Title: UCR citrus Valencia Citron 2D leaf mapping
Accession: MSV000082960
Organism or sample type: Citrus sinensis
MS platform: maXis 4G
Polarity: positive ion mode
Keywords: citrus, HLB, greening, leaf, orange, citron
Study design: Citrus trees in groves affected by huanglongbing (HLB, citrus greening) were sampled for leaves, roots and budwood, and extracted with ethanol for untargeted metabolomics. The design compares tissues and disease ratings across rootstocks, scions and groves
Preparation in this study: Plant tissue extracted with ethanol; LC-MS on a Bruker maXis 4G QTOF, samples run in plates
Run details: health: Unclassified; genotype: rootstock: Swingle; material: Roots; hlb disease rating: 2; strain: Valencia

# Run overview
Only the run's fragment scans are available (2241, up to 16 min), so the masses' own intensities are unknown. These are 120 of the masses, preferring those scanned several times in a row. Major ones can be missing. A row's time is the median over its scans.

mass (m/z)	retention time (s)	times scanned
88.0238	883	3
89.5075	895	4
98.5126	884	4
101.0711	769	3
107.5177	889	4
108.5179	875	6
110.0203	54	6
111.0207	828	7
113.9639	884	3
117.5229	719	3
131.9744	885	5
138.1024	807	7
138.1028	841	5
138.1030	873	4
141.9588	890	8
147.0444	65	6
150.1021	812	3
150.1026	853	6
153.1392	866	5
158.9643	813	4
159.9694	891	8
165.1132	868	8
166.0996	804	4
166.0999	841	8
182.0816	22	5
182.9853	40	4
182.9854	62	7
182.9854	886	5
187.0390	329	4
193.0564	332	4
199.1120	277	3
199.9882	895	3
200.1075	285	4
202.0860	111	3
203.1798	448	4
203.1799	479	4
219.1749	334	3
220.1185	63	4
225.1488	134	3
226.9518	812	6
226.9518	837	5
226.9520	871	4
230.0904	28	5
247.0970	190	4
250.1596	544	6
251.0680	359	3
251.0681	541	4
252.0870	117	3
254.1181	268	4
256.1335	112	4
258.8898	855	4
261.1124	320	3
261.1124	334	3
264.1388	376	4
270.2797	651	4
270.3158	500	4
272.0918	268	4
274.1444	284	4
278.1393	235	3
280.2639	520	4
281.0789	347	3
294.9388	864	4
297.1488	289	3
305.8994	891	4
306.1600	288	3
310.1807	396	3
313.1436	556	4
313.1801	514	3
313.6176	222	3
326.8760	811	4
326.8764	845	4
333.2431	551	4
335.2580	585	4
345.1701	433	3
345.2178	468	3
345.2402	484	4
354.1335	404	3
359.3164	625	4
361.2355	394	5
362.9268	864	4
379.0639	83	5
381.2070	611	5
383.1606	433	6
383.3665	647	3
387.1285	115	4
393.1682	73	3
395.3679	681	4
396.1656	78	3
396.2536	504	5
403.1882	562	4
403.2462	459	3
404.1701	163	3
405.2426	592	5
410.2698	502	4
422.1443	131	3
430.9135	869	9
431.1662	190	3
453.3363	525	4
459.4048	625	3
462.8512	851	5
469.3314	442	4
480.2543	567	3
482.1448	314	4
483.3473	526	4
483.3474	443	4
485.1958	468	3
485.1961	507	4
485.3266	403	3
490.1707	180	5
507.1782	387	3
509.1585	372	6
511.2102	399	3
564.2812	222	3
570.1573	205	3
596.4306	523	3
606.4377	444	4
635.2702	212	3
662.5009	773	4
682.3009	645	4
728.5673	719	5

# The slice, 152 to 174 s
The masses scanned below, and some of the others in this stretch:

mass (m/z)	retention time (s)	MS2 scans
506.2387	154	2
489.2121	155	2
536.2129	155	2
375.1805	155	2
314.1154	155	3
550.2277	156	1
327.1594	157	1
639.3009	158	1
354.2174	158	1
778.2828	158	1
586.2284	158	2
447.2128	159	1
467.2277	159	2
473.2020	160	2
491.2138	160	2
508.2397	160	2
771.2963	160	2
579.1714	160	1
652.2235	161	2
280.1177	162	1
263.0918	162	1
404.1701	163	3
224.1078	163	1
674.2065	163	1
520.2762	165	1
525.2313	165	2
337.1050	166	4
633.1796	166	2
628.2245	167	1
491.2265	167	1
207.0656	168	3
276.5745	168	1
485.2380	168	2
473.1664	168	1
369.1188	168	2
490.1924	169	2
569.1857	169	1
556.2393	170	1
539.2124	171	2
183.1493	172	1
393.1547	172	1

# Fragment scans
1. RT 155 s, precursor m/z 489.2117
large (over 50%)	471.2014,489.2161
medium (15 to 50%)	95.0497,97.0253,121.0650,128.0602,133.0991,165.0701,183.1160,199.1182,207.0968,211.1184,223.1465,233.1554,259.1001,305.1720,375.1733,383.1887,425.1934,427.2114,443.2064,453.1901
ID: Tentative composition C26H33O9+. (p = 0.83).
Peak formulas, by exact mass:
  95.0497 C6H7O+
  121.0650 C8H9O+
  165.0701 C13H9+
  183.1160 C14H15+
  211.1184 C8H19O6+
  223.1465 C17H19+
  233.1554 C15H21O2+
  383.1887 C23H27O5+
  425.1934 C25H29O6+ (CH2O2 + H2O lost)
  427.2114 C25H31O6+ (CH2O3 lost)
  443.2064 C25H31O7+ (CH2O2 lost)
  453.1901 C26H29O7+ (2 H2O lost)
  471.2014 C26H31O8+ (H2O lost)
  489.2161 C26H33O9+ (precursor)

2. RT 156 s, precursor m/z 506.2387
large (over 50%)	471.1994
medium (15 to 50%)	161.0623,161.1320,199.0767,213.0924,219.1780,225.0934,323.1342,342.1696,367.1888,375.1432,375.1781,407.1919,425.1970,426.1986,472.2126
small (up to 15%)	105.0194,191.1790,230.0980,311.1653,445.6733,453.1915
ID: Tentative composition C26H36NO9+. (p = 0.60).
Peak formulas, by exact mass:
  105.0194 C3H5O4+
  161.1320 C12H17+
  191.1790 C14H23+
  199.0767 C13H11O2+
  213.0924 C14H13O2+
  225.0934 C15H13O2+
  230.0980 C17H12N+
  311.1653 C20H23O3+
  323.1342 C13H23O9+
  342.1696 C20H24NO4+
  367.1888 C23H27O4+
  375.1432 C20H23O7+
  375.1781 C21H27O6+
  425.1970 C25H29O6+
  453.1915 C26H29O7+ (2 H2O + NH3 lost)
  471.1994 C26H31O8+ (H2O + NH3 lost)

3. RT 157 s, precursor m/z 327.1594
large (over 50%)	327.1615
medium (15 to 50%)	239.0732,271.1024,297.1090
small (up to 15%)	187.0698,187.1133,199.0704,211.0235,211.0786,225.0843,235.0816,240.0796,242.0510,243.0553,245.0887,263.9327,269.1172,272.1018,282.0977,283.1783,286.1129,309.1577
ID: Tentative composition C20H23O4+. Much of the strong signal is not assigned to this ion.

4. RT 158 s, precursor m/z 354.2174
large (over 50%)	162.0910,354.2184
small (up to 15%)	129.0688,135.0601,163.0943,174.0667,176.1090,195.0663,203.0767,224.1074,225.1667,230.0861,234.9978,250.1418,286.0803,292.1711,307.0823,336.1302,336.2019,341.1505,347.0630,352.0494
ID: Ion C21H28N3O2+, likely [M+H]+ of C21H27N3O2; structure open. (p = 0.90).
Peak formulas, by exact mass:
  129.0688 C10H9+
  162.0910 C10H12NO+
  174.0667 C9H8N3O+
  224.1074 C15H14NO+
  292.1711 C20H22NO+ (CH6N2O lost)
  354.2184 C21H28N3O2+ (precursor)
Structure candidates for C21H27N3O2 [M+H]+, most likely first:
  N-[4-[3-aminopropyl(benzoyl)amino]butyl]benzamide, NCCCN(CCCCNC(=O)c1ccccc1)C(=O)c1ccccc1: 14%
  N-[4-(3-benzamidopropylamino)butyl]benzamide, O=C(NCCCCNCCCNC(=O)c1ccccc1)c1ccccc1: 11%
  none of these: 75%

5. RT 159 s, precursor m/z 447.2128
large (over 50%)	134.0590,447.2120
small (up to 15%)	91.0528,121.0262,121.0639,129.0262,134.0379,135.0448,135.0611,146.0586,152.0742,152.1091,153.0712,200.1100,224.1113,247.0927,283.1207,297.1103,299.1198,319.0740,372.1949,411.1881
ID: Ion C23H31N2O7+, likely [M+H]+ of C23H30N2O7; structure open. (p = 0.92). Likely class: Benzene and substituted derivatives. This scan alone may not settle the call.
Peak formulas, by exact mass:
  121.0639 C8H9O+
  134.0590 C8H8NO+
  135.0448 C8H7O2+
  153.0712 C12H9+
  224.1113 C8H18NO6+
  247.0927 C9H15N2O6+
  447.2120 C23H31N2O7+ (precursor)
Structure candidates for C23H30N2O7 [M+H]+, most likely first:
  CNCCc1ccc(OC2OC(COC(=O)c3ccccc3NC)C(O)C(O)C2O)cc1 (in silico): 16%
  none of these: 84%

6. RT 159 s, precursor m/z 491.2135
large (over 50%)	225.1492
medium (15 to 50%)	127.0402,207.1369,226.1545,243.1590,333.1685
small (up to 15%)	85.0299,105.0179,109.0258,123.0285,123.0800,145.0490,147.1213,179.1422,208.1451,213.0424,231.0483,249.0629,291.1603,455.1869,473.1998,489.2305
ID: Ion C22H35O12+, likely [M+H]+ of C22H34O12; structure open. (p = 0.86).
Peak formulas, by exact mass:
  85.0299 C4H5O2+
  105.0179 C3H5O4+
  123.0285 C3H7O5+
  123.0800 C8H11O+
  127.0402 C6H7O3+
  145.0490 C6H9O4+
  179.1422 C12H19O+
  207.1369 C13H19O2+
  225.1492 C13H21O3+
  231.0483 C9H11O7+
  243.1590 C13H23O4+
  249.0629 C9H13O8+
  291.1603 C17H23O4+
  333.1685 C19H25O5+
  473.1998 C22H33O11+ (H2O lost)

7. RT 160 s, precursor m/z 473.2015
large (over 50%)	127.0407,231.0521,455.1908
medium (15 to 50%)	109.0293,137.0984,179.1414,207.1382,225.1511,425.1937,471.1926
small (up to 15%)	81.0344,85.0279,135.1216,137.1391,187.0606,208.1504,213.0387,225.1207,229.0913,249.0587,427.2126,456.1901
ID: Comes out with scan 6, and the two masses fit one molecule, C22H34O12, as [M+H]+ there and [M+H-H2O]+ here. The ion is then C22H33O11+.

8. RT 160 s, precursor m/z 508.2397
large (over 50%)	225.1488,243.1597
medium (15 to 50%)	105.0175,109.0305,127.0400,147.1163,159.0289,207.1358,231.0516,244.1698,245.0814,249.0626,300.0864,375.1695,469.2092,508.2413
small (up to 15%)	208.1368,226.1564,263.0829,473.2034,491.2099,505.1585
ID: Comes out with scan 6, and the two masses fit one molecule, C22H34O12, as [M+H]+ there and [M+NH4]+ here. So this ion is probably C22H38NO12+.
Peak formulas, by exact mass:
  105.0175 C3H5O4+
  127.0400 C6H7O3+
  147.1163 C11H15+
  159.0289 C6H7O5+
  225.1488 C13H21O3+
  231.0516 C9H11O7+
  243.1597 C13H23O4+
  244.1698 C16H22NO+
  245.0814 C14H13O4+
  249.0626 C9H13O8+
  473.2034 C22H33O11+ (H2O + NH3 lost)
  491.2099 C22H35O12+ (NH3 lost)
  508.2413 C22H38NO12+ (precursor)

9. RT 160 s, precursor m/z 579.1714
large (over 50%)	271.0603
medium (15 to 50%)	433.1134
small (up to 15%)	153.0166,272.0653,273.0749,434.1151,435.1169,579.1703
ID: [M+H]+ of C27H30O14; a weak lead is Isorhoifolin, CC1OC(OCC2OC(Oc3cc(O)c4c(=O)cc(-c5ccc(O)cc5)oc4c3)C(O)C(O)C2O)C(O)C(O)C1O or something close to it. (p = 0.67).
Peak formulas, by exact mass:
  271.0603 C15H11O5+
  273.0749 C15H13O5+
  433.1134 C21H21O10+
  579.1703 C27H31O14+ (precursor)

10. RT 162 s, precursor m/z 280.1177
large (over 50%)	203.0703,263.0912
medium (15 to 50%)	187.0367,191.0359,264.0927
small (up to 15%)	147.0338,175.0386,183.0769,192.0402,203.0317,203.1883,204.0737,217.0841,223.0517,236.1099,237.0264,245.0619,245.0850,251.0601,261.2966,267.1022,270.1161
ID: Tentative composition C14H18NO5+. Another ion of the same compound would help confirm this. (p = 0.73).
Peak formulas, by exact mass:
  175.0386 C10H7O3+
  191.0359 C10H7O4+ (C4H11NO lost)
  203.0703 C12H11O3+ (C2H7NO2 lost)
  263.0912 C14H15O5+ (NH3 lost)

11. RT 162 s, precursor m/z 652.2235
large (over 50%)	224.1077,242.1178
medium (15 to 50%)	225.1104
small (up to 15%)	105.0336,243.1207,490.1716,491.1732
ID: Tentative composition C30H38NO15+. (p = 0.57).
Peak formulas, by exact mass:
  105.0336 C7H5O+
  224.1077 C15H14NO+
  242.1178 C15H16NO2+
  490.1716 C24H28NO10+

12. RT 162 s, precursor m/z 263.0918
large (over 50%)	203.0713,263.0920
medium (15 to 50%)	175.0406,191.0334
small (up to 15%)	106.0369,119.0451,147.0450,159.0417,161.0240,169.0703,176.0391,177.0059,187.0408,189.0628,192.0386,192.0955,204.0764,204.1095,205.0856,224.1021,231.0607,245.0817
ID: The ion is C14H15O5+. (p = 1.00).
Peak formulas, by exact mass:
  147.0450 C9H7O2+
  175.0406 C10H7O3+ (C4H8O2 lost)
  187.0408 C11H7O3+ (C3H8O2 lost)
  191.0334 C10H7O4+ (C4H8O lost)
  203.0713 C12H11O3+ (C2H4O2 lost)
  245.0817 C14H13O4+ (H2O lost)
  263.0920 C14H15O5+ (precursor)

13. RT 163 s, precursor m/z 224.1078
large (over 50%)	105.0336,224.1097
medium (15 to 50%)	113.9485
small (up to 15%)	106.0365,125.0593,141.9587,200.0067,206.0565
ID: Formula candidates: C15H14NO+ 0.20.

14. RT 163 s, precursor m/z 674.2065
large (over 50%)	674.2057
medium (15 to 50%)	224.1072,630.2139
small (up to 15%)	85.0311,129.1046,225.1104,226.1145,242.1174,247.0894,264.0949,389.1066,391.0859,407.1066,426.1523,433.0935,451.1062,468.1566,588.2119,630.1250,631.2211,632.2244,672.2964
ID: The ion is C30H37NNaO15+. Another ion of the same compound would help confirm this. (p = 0.93).
Peak formulas, by exact mass:
  224.1072 C15H14NO+
  588.2119 C29H34NO12+ (CH3NaO3 lost)
  630.2139 C29H37NNaO13+ (CO2 lost)
  674.2057 C30H37NNaO15+ (precursor)

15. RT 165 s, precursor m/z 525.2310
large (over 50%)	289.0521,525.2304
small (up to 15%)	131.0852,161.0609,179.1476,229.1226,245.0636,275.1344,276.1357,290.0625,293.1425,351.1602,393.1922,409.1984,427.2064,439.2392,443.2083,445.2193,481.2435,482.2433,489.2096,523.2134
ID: Tentative composition C24H38NaO11+. (p = 0.79).
Peak formulas, by exact mass:
  131.0852 C10H11+
  161.0609 C10H9O2+
  229.1226 C15H17O2+
  245.0636 C8H14NaO7+
  289.0521 C9H14NaO9+
  445.2193 C23H34NaO7+ (CH4O4 lost)
  481.2435 C23H38NaO9+ (CO2 lost)
  525.2304 C24H38NaO11+ (precursor)

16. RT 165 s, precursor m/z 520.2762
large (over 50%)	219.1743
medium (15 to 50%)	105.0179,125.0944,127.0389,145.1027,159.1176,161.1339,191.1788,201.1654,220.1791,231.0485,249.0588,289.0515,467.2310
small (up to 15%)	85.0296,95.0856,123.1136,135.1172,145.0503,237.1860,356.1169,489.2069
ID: Ion C24H42NO11+, likely [M+NH4]+ of C24H38O11; structure open. (p = 0.80).
Peak formulas, by exact mass:
  85.0296 C4H5O2+
  95.0856 C7H11+
  105.0179 C3H5O4+
  127.0389 C6H7O3+
  135.1172 C10H15+
  145.0503 C6H9O4+
  145.1027 C11H13+
  159.1176 C12H15+
  161.1339 C12H17+
  191.1788 C14H23+
  201.1654 C15H21+
  219.1743 C15H23O+
  231.0485 C9H11O7+
  237.1860 C15H25O2+
  249.0588 C9H13O8+
  356.1169 C12H22NO11+
  467.2310 C24H35O9+ (2 H2O + NH3 lost)

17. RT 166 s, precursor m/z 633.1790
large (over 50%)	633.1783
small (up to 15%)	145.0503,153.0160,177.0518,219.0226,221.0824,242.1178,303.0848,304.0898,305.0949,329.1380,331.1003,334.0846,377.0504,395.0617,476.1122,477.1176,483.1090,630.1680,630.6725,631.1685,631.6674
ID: [M+Na]+ of C28H34O15; probably COc1cc(C2CC(=O)c3c(O)cc(OC4OC(CO)C(O)C(O)C4OC4OC(C)C(O)C(O)C4O)cc3O2)ccc1O or a near isomer. (p = 0.79).
Peak formulas, by exact mass:
  145.0503 C6H9O4+
  153.0160 C5H6NaO4+
  177.0518 C8H10NaO3+
  221.0824 C12H13O4+
  633.1783 C28H34NaO15+ (precursor)

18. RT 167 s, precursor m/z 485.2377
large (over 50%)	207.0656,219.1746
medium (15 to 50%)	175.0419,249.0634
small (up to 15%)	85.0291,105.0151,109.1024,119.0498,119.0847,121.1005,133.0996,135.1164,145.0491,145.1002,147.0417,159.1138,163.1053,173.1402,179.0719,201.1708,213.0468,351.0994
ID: Tentative composition C24H37O10+. This scan alone may not settle the call. (p = 0.74).
Peak formulas, by exact mass:
  85.0291 C4H5O2+
  109.1024 C8H13+
  119.0498 C8H7O+
  119.0847 C9H11+
  121.1005 C9H13+
  135.1164 C10H15+
  145.0491 C6H9O4+
  145.1002 C11H13+
  179.0719 C10H11O3+
  207.0656 C11H11O4+
  219.1746 C15H23O+

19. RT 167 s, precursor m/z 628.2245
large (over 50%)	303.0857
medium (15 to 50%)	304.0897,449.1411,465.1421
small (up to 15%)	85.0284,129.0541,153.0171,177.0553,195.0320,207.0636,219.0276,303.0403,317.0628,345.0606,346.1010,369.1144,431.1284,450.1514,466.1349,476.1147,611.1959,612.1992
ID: Elutes with scan 17, and together they fit one molecule, C28H34O15, as [M+Na]+ there and [M+NH4]+ here. From this scan alone: Hesperidin, COc1ccc(C2CC(=O)c3c(O)cc(OC4OC(COC5OC(C)C(O)C(O)C5O)C(O)C(O)C4O)cc3O2)cc1O or a close isomer (C28H34O15, [M+NH4]+). (p = 0.93).
Peak formulas, by exact mass:
  85.0284 C4H5O2+
  129.0541 C6H9O3+
  153.0171 C7H5O4+
  177.0553 C10H9O3+
  207.0636 C11H11O4+
  219.0276 C11H7O5+
  303.0857 C16H15O6+
  345.0606 C17H13O8+
  346.1010 C10H20NO12+
  449.1411 C22H25O10+
  465.1421 C22H25O11+
  466.1349 C21H24NO11+
  611.1959 C28H35O15+ (NH3 lost)
Structure candidates for C28H34O15 [M+NH4]+, most likely first:
  Hesperidin, COc1ccc(C2CC(=O)c3c(O)cc(OC4OC(COC5OC(C)C(O)C(O)C5O)C(O)C(O)C4O)cc3O2)cc1O: 35%
  Neohesperidin, COc1ccc(C2CC(=O)c3c(O)cc(OC4OC(CO)C(O)C(O)C4OC4OC(C)C(O)C(O)C4O)cc3O2)cc1O: 11%
  Clematin, COc1cc(C2CC(=O)c3c(O)cc(OC4OC(COC5OC(C)C(O)C(O)C5O)C(O)C(O)C4O)cc3O2)ccc1O: 4%
  none of these: 50%

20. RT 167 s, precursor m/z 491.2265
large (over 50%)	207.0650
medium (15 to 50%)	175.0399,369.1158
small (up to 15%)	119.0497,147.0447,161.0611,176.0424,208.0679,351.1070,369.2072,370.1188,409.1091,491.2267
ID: Tentative composition C26H35O9+. (p = 0.81).
Peak formulas, by exact mass:
  147.0447 C9H7O2+
  175.0399 C10H7O3+
  207.0650 C11H11O4+
  351.1070 C17H19O8+
  369.1158 C17H21O9+
  491.2267 C26H35O9+ (precursor)

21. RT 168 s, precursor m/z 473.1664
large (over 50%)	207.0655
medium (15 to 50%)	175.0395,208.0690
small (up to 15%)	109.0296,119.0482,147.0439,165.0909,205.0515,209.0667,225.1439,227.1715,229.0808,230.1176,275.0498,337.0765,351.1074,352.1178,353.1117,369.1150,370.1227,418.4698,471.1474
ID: Ion C21H29O12+, likely [M+H]+ of C21H28O12; structure open. (p = 0.96). Likely class: Cinnamic acids and derivatives.
Peak formulas, by exact mass:
  119.0482 C8H7O+
  147.0439 C9H7O2+
  175.0395 C10H7O3+
  207.0655 C11H11O4+
  351.1074 C17H19O8+
Structure candidates for C21H28O12 [M+H]+, most likely first:
  COc1cc(C=CC(=O)OCC2OC(OC(C)(C)C(=O)O)C(O)C(O)C2O)cc(OC)c1O: 52%
  none of these: 48%

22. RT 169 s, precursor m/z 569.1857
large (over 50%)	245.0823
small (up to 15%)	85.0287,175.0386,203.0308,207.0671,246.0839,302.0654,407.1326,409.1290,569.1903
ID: Ion C26H33O14+, likely [M+H]+ of C26H32O14; structure open. (p = 0.90).
Peak formulas, by exact mass:
  245.0823 C14H13O4+
  407.1326 C20H23O9+
  569.1903 C26H33O14+ (precursor)

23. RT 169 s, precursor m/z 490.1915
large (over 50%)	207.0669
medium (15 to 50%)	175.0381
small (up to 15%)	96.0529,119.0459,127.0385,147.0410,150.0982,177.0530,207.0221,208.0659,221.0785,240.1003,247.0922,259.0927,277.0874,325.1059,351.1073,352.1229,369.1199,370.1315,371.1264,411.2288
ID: Comes out with scan 21, and together they fit one molecule, C21H28O12, as [M+H]+ there and [M+NH4]+ here. So this ion is probably C21H32NO12+.
Peak formulas, by exact mass:
  127.0385 C6H7O3+
  175.0381 C10H7O3+
  207.0669 C11H11O4+
  325.1059 C19H17O5+
  352.1229 C13H22NO10+
  369.1199 C17H21O9+
Structure candidates for C21H28O12 [M+NH4]+, most likely first:
  COc1cc(C=CC(=O)OCC2OC(OC(C)(C)C(=O)O)C(O)C(O)C2O)cc(OC)c1O: 37%
  none of these: 63%

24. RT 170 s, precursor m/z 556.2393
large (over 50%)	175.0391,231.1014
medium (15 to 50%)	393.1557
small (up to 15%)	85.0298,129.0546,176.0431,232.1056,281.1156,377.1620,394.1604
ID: Ion C26H38NO12+, likely [M+NH4]+ of C26H34O12; structure open. (p = 0.94). Likely class: Coumarins and derivatives.
Peak formulas, by exact mass:
  85.0298 C4H5O2+
  175.0391 C10H7O3+
  231.1014 C14H15O3+
  377.1620 C20H25O7+
  393.1557 C20H25O8+
Structure candidates for C26H34O12 [M+NH4]+, most likely first:
  CC(C)=CCc1c(OC2OC(COC3OC(C)C(O)C(O)C3O)C(O)C(O)C2O)ccc2ccc(=O)oc12 (in silico): 15%
  CC(C)=CCc1cc2ccc(=O)oc2cc1OC1OC(COC2OC(C)C(O)C(O)C2O)C(O)C(O)C1O (in silico): 5%
  none of these: 80%

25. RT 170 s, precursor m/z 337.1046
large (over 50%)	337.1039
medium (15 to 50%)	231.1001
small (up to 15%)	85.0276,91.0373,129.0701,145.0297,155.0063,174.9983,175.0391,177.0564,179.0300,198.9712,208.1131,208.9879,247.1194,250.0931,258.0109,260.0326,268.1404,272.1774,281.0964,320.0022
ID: Tentative composition C18H18NaO5+. This scan alone may not settle the call.

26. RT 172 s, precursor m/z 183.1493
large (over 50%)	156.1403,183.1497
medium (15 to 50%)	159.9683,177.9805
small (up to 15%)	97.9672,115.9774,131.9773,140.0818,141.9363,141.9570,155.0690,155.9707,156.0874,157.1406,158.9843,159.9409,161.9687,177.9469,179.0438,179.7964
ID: The ion is C10H19N2O+. This scan alone may not settle the call. Much of the strong signal is not assigned to this ion.

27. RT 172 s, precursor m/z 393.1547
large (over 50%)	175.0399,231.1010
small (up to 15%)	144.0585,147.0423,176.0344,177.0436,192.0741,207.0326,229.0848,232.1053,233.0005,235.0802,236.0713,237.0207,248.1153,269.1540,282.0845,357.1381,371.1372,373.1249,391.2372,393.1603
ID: Ion C20H25O8+, likely [M+H]+ of C20H24O8; structure open. (p = 0.80).
Peak formulas, by exact mass:
  175.0399 C10H7O3+
  229.0848 C14H13O3+
  231.1010 C14H15O3+
  235.0802 C9H15O7+
  269.1540 C18H21O2+

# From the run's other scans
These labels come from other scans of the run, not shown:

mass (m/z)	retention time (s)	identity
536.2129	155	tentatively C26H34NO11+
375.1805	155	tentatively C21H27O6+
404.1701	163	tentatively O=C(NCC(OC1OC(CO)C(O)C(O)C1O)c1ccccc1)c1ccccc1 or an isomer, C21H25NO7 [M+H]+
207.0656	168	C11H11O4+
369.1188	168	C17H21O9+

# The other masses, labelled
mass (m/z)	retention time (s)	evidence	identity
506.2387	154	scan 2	tentatively C26H36NO9+
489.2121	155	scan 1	tentatively C26H33O9+
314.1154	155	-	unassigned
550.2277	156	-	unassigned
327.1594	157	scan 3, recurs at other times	tentatively C20H23O4+ (the spectrum may be mixed) (perhaps background, or a peak's tail)
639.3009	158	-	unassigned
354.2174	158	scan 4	probably C21H27N3O2 [M+H]+
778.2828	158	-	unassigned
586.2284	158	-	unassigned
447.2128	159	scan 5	probably C23H30N2O7 [M+H]+
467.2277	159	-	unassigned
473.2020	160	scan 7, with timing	probably [M+H-H2O]+ of the molecule that gives 491.2138 (C22H34O12)
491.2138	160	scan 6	probably C22H34O12 [M+H]+
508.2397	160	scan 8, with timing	probably [M+NH4]+ of the molecule that gives 491.2138 (C22H34O12)
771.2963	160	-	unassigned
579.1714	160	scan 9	tentatively Isorhoifolin or an isomer, C27H30O14 [M+H]+
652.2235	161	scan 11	tentatively C30H38NO15+
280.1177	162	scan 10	tentatively C14H18NO5+
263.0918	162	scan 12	C14H15O5+
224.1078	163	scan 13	unassigned
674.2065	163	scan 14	probably C30H37NNaO15+
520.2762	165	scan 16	probably C24H38O11 [M+NH4]+
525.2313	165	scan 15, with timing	probably [M+Na]+ of the molecule that gives 520.2762 (C24H38O11)
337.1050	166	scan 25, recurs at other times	tentatively C18H18NaO5+ (perhaps background, or a peak's tail)
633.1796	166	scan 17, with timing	likely COc1cc(C2CC(=O)c3c(O)cc(OC4OC(CO)C(O)C(O)C4OC4OC(C)C(O)C(O)C4O)cc3O2)ccc1O or an isomer, C28H34O15 [M+Na]+, though it may just be [M+Na]+ of the molecule that gives 628.2245 (Hesperidin or an isomer)
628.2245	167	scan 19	Hesperidin or an isomer, C28H34O15 [M+NH4]+
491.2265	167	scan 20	tentatively C26H35O9+
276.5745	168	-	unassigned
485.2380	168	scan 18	tentatively C24H37O10+
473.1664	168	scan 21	probably C21H28O12 [M+H]+
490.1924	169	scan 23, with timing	probably [M+NH4]+ of the molecule that gives 473.1664 (C21H28O12)
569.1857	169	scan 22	probably C26H32O14 [M+H]+
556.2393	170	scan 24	probably C26H34O12 [M+NH4]+
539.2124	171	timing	probably [M+H]+ of the molecule that gives 556.2393 (C26H34O12)
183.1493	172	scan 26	probably C10H19N2O+ (the spectrum may be mixed)
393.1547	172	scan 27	probably C20H24O8 [M+H]+

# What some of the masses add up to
- At 160 s, 3 masses probably come from one molecule, C22H34O12: 491.2138 [M+H]+, 508.2397 [M+NH4]+ and 473.2020 [M+H-H2O]+.
- At 165 s, 2 masses probably come from one molecule, C24H38O11: 520.2762 [M+NH4]+ and 525.2313 [M+Na]+.
- At 168 s, 2 masses probably come from one molecule, C21H28O12: 473.1664 [M+H]+ and 490.1924 [M+NH4]+.
- At 170 s, 2 masses probably come from one molecule, C26H34O12: 556.2393 [M+NH4]+ and 539.2124 [M+H]+.